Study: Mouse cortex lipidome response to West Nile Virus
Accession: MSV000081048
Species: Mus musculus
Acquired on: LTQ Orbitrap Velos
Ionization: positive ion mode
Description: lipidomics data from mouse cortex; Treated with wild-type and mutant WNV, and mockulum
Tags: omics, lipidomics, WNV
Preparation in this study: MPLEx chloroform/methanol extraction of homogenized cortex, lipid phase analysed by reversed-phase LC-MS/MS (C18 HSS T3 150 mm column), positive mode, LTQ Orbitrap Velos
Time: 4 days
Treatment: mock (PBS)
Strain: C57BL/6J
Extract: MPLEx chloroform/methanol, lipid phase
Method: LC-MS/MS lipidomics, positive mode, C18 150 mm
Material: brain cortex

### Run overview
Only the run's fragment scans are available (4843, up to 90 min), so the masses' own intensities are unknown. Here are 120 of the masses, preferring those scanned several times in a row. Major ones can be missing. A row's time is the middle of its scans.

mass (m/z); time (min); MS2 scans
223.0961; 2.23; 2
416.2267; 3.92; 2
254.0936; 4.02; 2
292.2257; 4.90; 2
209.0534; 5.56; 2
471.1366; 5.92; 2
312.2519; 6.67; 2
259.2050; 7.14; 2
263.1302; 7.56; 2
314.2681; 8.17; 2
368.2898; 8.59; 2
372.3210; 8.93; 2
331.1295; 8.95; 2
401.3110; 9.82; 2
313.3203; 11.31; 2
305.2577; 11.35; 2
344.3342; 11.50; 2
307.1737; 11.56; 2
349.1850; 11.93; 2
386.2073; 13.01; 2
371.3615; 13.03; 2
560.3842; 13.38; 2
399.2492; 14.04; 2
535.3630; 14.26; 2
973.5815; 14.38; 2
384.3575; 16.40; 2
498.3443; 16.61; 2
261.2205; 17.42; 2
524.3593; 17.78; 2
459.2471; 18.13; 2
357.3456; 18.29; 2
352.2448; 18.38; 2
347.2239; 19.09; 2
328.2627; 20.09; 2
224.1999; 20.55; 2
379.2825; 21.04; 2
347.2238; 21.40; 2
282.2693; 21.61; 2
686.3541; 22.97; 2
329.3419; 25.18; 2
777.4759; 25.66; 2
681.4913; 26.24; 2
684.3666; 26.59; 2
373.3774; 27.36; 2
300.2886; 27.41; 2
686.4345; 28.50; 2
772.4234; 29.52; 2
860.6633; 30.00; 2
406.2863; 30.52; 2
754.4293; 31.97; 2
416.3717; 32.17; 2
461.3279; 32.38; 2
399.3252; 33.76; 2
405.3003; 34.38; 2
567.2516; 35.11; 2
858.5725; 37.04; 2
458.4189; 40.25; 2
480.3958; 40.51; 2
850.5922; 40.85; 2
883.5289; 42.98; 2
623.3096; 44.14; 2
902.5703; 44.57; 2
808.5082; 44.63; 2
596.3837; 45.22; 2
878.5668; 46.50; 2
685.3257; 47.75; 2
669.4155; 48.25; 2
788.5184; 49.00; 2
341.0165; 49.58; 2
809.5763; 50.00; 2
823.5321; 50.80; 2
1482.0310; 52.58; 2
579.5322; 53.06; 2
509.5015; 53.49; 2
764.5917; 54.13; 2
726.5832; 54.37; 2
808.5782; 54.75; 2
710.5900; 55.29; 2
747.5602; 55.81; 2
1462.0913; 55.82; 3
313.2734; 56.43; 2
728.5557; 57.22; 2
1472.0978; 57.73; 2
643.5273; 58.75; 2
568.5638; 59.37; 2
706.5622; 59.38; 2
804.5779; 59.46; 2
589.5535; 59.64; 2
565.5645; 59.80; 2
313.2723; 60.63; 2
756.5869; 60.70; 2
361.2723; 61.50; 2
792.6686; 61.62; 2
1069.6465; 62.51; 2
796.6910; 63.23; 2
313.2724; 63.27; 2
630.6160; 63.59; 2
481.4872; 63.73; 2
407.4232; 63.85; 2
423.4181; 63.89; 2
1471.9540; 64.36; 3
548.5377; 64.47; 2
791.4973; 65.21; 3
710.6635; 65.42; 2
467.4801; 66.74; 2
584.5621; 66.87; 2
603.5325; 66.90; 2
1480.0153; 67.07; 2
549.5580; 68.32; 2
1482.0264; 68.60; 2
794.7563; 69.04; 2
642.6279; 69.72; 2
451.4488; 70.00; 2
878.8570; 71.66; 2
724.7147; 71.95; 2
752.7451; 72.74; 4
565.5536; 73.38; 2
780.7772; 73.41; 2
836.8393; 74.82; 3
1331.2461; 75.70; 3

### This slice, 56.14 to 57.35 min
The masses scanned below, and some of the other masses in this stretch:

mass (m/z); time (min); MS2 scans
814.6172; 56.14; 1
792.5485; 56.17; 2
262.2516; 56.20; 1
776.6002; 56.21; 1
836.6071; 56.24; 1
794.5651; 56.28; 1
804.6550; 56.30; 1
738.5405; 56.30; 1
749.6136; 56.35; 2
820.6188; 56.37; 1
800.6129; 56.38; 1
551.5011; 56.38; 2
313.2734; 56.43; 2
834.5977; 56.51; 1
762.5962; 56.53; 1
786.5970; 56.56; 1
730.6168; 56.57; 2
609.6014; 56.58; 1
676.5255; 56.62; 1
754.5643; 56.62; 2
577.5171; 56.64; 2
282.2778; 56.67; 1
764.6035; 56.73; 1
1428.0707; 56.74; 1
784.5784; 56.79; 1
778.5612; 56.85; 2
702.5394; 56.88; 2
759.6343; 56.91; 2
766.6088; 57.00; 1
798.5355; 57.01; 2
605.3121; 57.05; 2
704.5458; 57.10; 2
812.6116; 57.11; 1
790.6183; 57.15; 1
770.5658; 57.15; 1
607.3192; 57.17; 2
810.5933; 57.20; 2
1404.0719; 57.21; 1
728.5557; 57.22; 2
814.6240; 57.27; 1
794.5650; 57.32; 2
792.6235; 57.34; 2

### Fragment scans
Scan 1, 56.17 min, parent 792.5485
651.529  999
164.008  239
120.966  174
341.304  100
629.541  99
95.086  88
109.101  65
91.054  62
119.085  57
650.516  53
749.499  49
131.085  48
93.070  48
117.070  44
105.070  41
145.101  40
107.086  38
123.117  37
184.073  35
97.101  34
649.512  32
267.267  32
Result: Ion formula probably C45H79NO8P+. Confidence 0.89. Likely class: Glycerophospholipids.
Assigned peaks:
91.054 C7H7+
93.070 C7H9+
95.086 C7H11+
105.070 C8H9+
109.101 C8H13+
117.070 C9H9+
119.085 C9H11+
131.085 C10H11+
341.304 C21H41O3+
650.516 C42H68NO4+

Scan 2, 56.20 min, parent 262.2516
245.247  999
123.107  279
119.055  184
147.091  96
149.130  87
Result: Ion formula C18H32N+; adduct and structure open. This scan alone may not settle the call.

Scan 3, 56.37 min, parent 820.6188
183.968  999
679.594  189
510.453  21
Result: Ion formula probably C48H87NO7P+. Some main peaks are unassigned, so the spectrum may be mixed.

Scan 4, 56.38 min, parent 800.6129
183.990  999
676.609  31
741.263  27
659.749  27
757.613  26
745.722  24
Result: Ion formula probably C45H87NO8P+. This scan alone may not settle the call.

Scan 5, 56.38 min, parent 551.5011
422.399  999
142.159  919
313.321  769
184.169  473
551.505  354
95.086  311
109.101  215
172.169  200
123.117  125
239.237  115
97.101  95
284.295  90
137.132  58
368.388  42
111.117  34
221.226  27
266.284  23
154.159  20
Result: Ion formula probably C35H67O4+. This scan alone may not settle the call. Some main peaks are unassigned, so the spectrum may be mixed.

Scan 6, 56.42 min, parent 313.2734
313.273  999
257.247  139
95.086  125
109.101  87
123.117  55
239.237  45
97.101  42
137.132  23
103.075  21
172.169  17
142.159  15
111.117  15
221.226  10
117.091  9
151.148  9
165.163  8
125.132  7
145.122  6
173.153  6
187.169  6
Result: Probably MG 16:0, C19H38O4, as [M+H-H2O]+. Confidence 0.74.
Assigned peaks:
95.086 C7H11+
97.101 C7H13+
103.075 C5H11O2+
109.101 C8H13+
111.117 C8H15+
117.091 C6H13O2+ (C13H24O lost)
123.117 C9H15+ (C10H22O3 lost)
125.132 C9H17+ (C10H20O3 lost)
137.132 C10H17+ (C9H20O3 lost)
145.122 C8H17O2+ (C11H20O lost)
151.148 C11H19+ (C8H18O3 lost)
165.163 C12H21+ (C7H16O3 lost)
173.153 C10H21O2+ (C9H16O lost)
187.169 C11H23O2+ (C8H14O lost)
221.226 C16H29+ (C3H8O3 lost)
239.237 C16H31O+ (C3H6O2 lost)
257.247 C16H33O2+ (C3H4O lost)
313.273 C19H37O3+ precursor

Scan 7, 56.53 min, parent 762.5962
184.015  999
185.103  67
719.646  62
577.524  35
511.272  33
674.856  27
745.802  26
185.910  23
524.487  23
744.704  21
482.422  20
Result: A weak lead: PC 34:0, C42H84NO8P, [M+H]+. Confidence 0.51.
Assigned peaks:
184.015 C7H7NO3P+

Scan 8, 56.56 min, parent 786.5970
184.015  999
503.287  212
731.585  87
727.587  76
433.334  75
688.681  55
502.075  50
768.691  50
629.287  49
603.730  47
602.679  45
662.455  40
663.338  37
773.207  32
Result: Ion formula probably C44H85NO8P+. Confidence 0.90. Likely class: Glycerophospholipids.
Assigned peaks:
184.015 C7H7NO3P+

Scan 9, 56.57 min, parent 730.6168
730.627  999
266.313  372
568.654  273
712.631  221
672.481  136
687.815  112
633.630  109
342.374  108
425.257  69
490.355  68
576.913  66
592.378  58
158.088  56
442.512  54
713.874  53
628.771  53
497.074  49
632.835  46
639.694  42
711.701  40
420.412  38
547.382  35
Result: Ion formula C42H84NO8+; adduct and structure open. This scan alone may not settle the call.

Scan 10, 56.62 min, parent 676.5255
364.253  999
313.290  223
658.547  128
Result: Ion formula C37H75NO7P+; adduct and structure open. This scan alone may not settle the call. Confidence 0.93.
Assigned peaks:
313.290 C23H37+

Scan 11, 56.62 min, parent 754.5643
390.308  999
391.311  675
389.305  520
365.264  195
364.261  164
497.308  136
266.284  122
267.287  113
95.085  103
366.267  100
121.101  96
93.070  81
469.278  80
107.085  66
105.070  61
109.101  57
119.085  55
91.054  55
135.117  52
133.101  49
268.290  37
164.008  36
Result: Low-mass fragments fit 135.117 C10H15+, 121.101 C9H13+, 119.085 C9H11+, 109.101 C8H13+, 107.085 C8H11+, 105.070 C8H9+, 95.085 C7H11+, 93.070 C7H9+, 91.054 C7H7+.

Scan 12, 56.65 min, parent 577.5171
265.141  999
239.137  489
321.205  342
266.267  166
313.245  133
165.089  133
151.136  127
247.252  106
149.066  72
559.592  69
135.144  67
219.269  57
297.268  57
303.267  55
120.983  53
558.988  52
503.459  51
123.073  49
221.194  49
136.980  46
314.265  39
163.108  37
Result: Ion formula C37H69O4+; adduct and structure open. This scan alone may not settle the call.

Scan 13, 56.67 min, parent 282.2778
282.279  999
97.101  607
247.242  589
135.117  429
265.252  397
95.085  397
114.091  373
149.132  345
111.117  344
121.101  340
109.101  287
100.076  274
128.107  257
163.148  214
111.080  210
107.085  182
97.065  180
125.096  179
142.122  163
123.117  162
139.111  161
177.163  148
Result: A weak lead: FA 18:1 amide, C18H35NO, [M+H]+. Confidence 0.53.
Assigned peaks:
95.085 C7H11+ (C11H25NO lost)
97.065 C6H9O+ (C12H27N lost)
97.101 C7H13+ (C11H23NO lost)
100.076 C5H10NO+ (C13H26 lost)
107.085 C8H11+
109.101 C8H13+ (C10H23NO lost)
111.080 C7H11O+ (C11H25N lost)
111.117 C8H15+ (C10H21NO lost)
114.091 C6H12NO+ (C12H24 lost)
121.101 C9H13+
123.117 C9H15+ (C9H21NO lost)
125.096 C8H13O+ (C10H23N lost)
128.107 C7H14NO+ (C11H22 lost)
135.117 C10H15+
139.111 C9H15O+ (C9H21N lost)
142.122 C8H16NO+ (C10H20 lost)
149.132 C11H17+
247.242 C18H31+ (H2O + NH3 lost)
265.252 C18H33O+ (NH3 lost)
282.279 C18H36NO+ precursor

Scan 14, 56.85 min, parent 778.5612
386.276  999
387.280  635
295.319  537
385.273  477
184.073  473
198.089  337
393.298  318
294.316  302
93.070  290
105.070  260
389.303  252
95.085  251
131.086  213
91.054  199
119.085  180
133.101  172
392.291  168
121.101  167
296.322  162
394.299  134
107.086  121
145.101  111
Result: Low-mass fragments fit 145.101 C11H13+, 133.101 C10H13+, 131.086 C10H11+, 121.101 C9H13+, 119.085 C9H11+, 107.086 C8H11+, 105.070 C8H9+, 95.085 C7H11+, 93.070 C7H9+, 91.054 C7H7+. Often a marker: 91.054 (benzyl or tropylium); isomers are possible.

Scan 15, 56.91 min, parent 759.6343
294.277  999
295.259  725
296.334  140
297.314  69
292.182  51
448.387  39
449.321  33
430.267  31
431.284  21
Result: Ion formula C43H88N2O6P+; adduct and structure open. This scan alone may not settle the call.

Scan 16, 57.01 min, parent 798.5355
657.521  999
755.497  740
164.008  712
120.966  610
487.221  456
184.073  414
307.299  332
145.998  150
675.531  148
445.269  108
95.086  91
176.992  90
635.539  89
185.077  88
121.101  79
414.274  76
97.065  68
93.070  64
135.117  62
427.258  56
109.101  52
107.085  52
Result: Ion formula C45H78NNaO7P+; adduct and structure open. Confidence 0.92.
Assigned peaks:
93.070 C7H9+
95.086 C7H11+
97.065 C6H9O+
107.085 C8H11+
109.101 C8H13+
121.101 C9H13+
135.117 C10H15+
145.998 C2H6NNaO3P+
164.008 C2H8NNaO4P+
176.992 C3H7NaO5P+
307.299 C21H39O+
414.274 C20H42NNaO4P+
427.258 C21H41NaO5P+
487.221 C25H37NaO6P+
755.497 C43H73NaO7P+ (C2H5N lost)

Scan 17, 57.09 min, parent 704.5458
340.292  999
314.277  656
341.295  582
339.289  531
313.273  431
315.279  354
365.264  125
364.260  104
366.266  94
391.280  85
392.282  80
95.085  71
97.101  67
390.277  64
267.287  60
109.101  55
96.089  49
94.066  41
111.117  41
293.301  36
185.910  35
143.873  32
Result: Low-mass fragments fit 109.101 C8H13+, 97.101 C7H13+, 95.085 C7H11+.

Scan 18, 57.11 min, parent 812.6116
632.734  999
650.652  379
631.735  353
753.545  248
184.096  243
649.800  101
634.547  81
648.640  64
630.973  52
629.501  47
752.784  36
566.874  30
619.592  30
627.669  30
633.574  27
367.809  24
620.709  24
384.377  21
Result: Ion formula probably C46H87NO8P+. This scan alone may not settle the call. Some main peaks are unassigned, so the spectrum may be mixed.

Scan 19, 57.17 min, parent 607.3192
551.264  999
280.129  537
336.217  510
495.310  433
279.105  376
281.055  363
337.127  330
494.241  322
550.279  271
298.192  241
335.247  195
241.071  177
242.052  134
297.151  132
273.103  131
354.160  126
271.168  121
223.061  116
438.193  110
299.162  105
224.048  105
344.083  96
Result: Ion formula probably C33H51O6P2+. What was isolated is the M+2 isotope of that ion.

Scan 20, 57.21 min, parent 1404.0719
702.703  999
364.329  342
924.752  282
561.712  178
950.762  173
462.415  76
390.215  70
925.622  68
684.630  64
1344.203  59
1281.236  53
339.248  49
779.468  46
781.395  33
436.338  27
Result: Ion formula probably C78H153N2O14P2+. This ion alone may not settle the call. Some main peaks are unassigned, so the spectrum may be mixed.

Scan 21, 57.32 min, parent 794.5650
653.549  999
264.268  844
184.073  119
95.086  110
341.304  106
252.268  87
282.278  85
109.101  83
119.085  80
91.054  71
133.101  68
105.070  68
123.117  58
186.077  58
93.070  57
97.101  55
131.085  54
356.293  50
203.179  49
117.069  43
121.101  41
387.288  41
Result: Ion formula probably C45H81NO8P+. Confidence 0.74.
Assigned peaks:
91.054 C7H7+
93.070 C7H9+
95.086 C7H11+
97.101 C7H13+
105.070 C8H9+
109.101 C8H13+
117.069 C9H9+
119.085 C9H11+
121.101 C9H13+
123.117 C9H15+
131.085 C10H11+
133.101 C10H13+
184.073 C5H15NO4P+
203.179 C15H23+
252.268 C17H34N+
264.268 C18H34N+
282.278 C18H36NO+
341.304 C21H41O3+
356.293 C24H38NO+
387.288 C25H39O3+
653.549 C43H73O4+ (C2H8NO4P lost)

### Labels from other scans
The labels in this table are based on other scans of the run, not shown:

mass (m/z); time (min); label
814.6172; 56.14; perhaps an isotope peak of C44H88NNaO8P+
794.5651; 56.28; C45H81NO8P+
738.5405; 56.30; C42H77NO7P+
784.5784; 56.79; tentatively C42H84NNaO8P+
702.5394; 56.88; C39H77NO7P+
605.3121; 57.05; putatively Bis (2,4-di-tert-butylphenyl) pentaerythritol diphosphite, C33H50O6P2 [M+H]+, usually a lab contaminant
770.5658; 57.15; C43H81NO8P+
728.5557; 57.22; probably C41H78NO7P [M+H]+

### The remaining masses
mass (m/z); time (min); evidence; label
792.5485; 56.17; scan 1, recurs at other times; tentatively C45H79NO8P+ (perhaps background, or a peak's tail)
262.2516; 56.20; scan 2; probably C18H32N+
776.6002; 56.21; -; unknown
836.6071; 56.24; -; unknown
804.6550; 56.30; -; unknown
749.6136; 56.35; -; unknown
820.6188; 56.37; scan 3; tentatively C48H87NO7P+ (the spectrum may be mixed)
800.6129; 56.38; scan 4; tentatively C45H87NO8P+
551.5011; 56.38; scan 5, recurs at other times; tentatively C35H67O4+ (the spectrum may be mixed) (perhaps background, or a peak's tail)
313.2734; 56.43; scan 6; likely MG 16:0, C19H38O4 [M+H-H2O]+
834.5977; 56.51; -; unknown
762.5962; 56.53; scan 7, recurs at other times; tentatively PC 34:0, C42H84NO8P [M+H]+ (perhaps background, or a peak's tail)
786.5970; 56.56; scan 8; tentatively C44H85NO8P+
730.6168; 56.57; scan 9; probably C42H84NO8+
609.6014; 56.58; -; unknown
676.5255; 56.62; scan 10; probably C37H75NO7P+
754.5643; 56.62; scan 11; unknown
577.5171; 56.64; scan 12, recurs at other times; probably C37H69O4+ (perhaps background, or a peak's tail)
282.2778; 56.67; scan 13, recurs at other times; tentatively FA 18:1 amide, C18H35NO [M+H]+, usually a lab contaminant (perhaps background, or a peak's tail)
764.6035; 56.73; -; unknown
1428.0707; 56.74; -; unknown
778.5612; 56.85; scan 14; unknown
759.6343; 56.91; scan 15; probably C43H88N2O6P+
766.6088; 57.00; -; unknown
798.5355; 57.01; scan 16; C45H78NNaO7P+
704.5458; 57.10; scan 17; unknown
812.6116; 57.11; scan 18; tentatively C46H87NO8P+ (the spectrum may be mixed)
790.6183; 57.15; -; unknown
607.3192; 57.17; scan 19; perhaps an isotope peak of C33H51O6P2+
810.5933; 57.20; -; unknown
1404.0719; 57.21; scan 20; tentatively C78H153N2O14P2+ (the spectrum may be mixed)
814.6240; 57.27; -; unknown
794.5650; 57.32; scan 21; tentatively C45H81NO8P+
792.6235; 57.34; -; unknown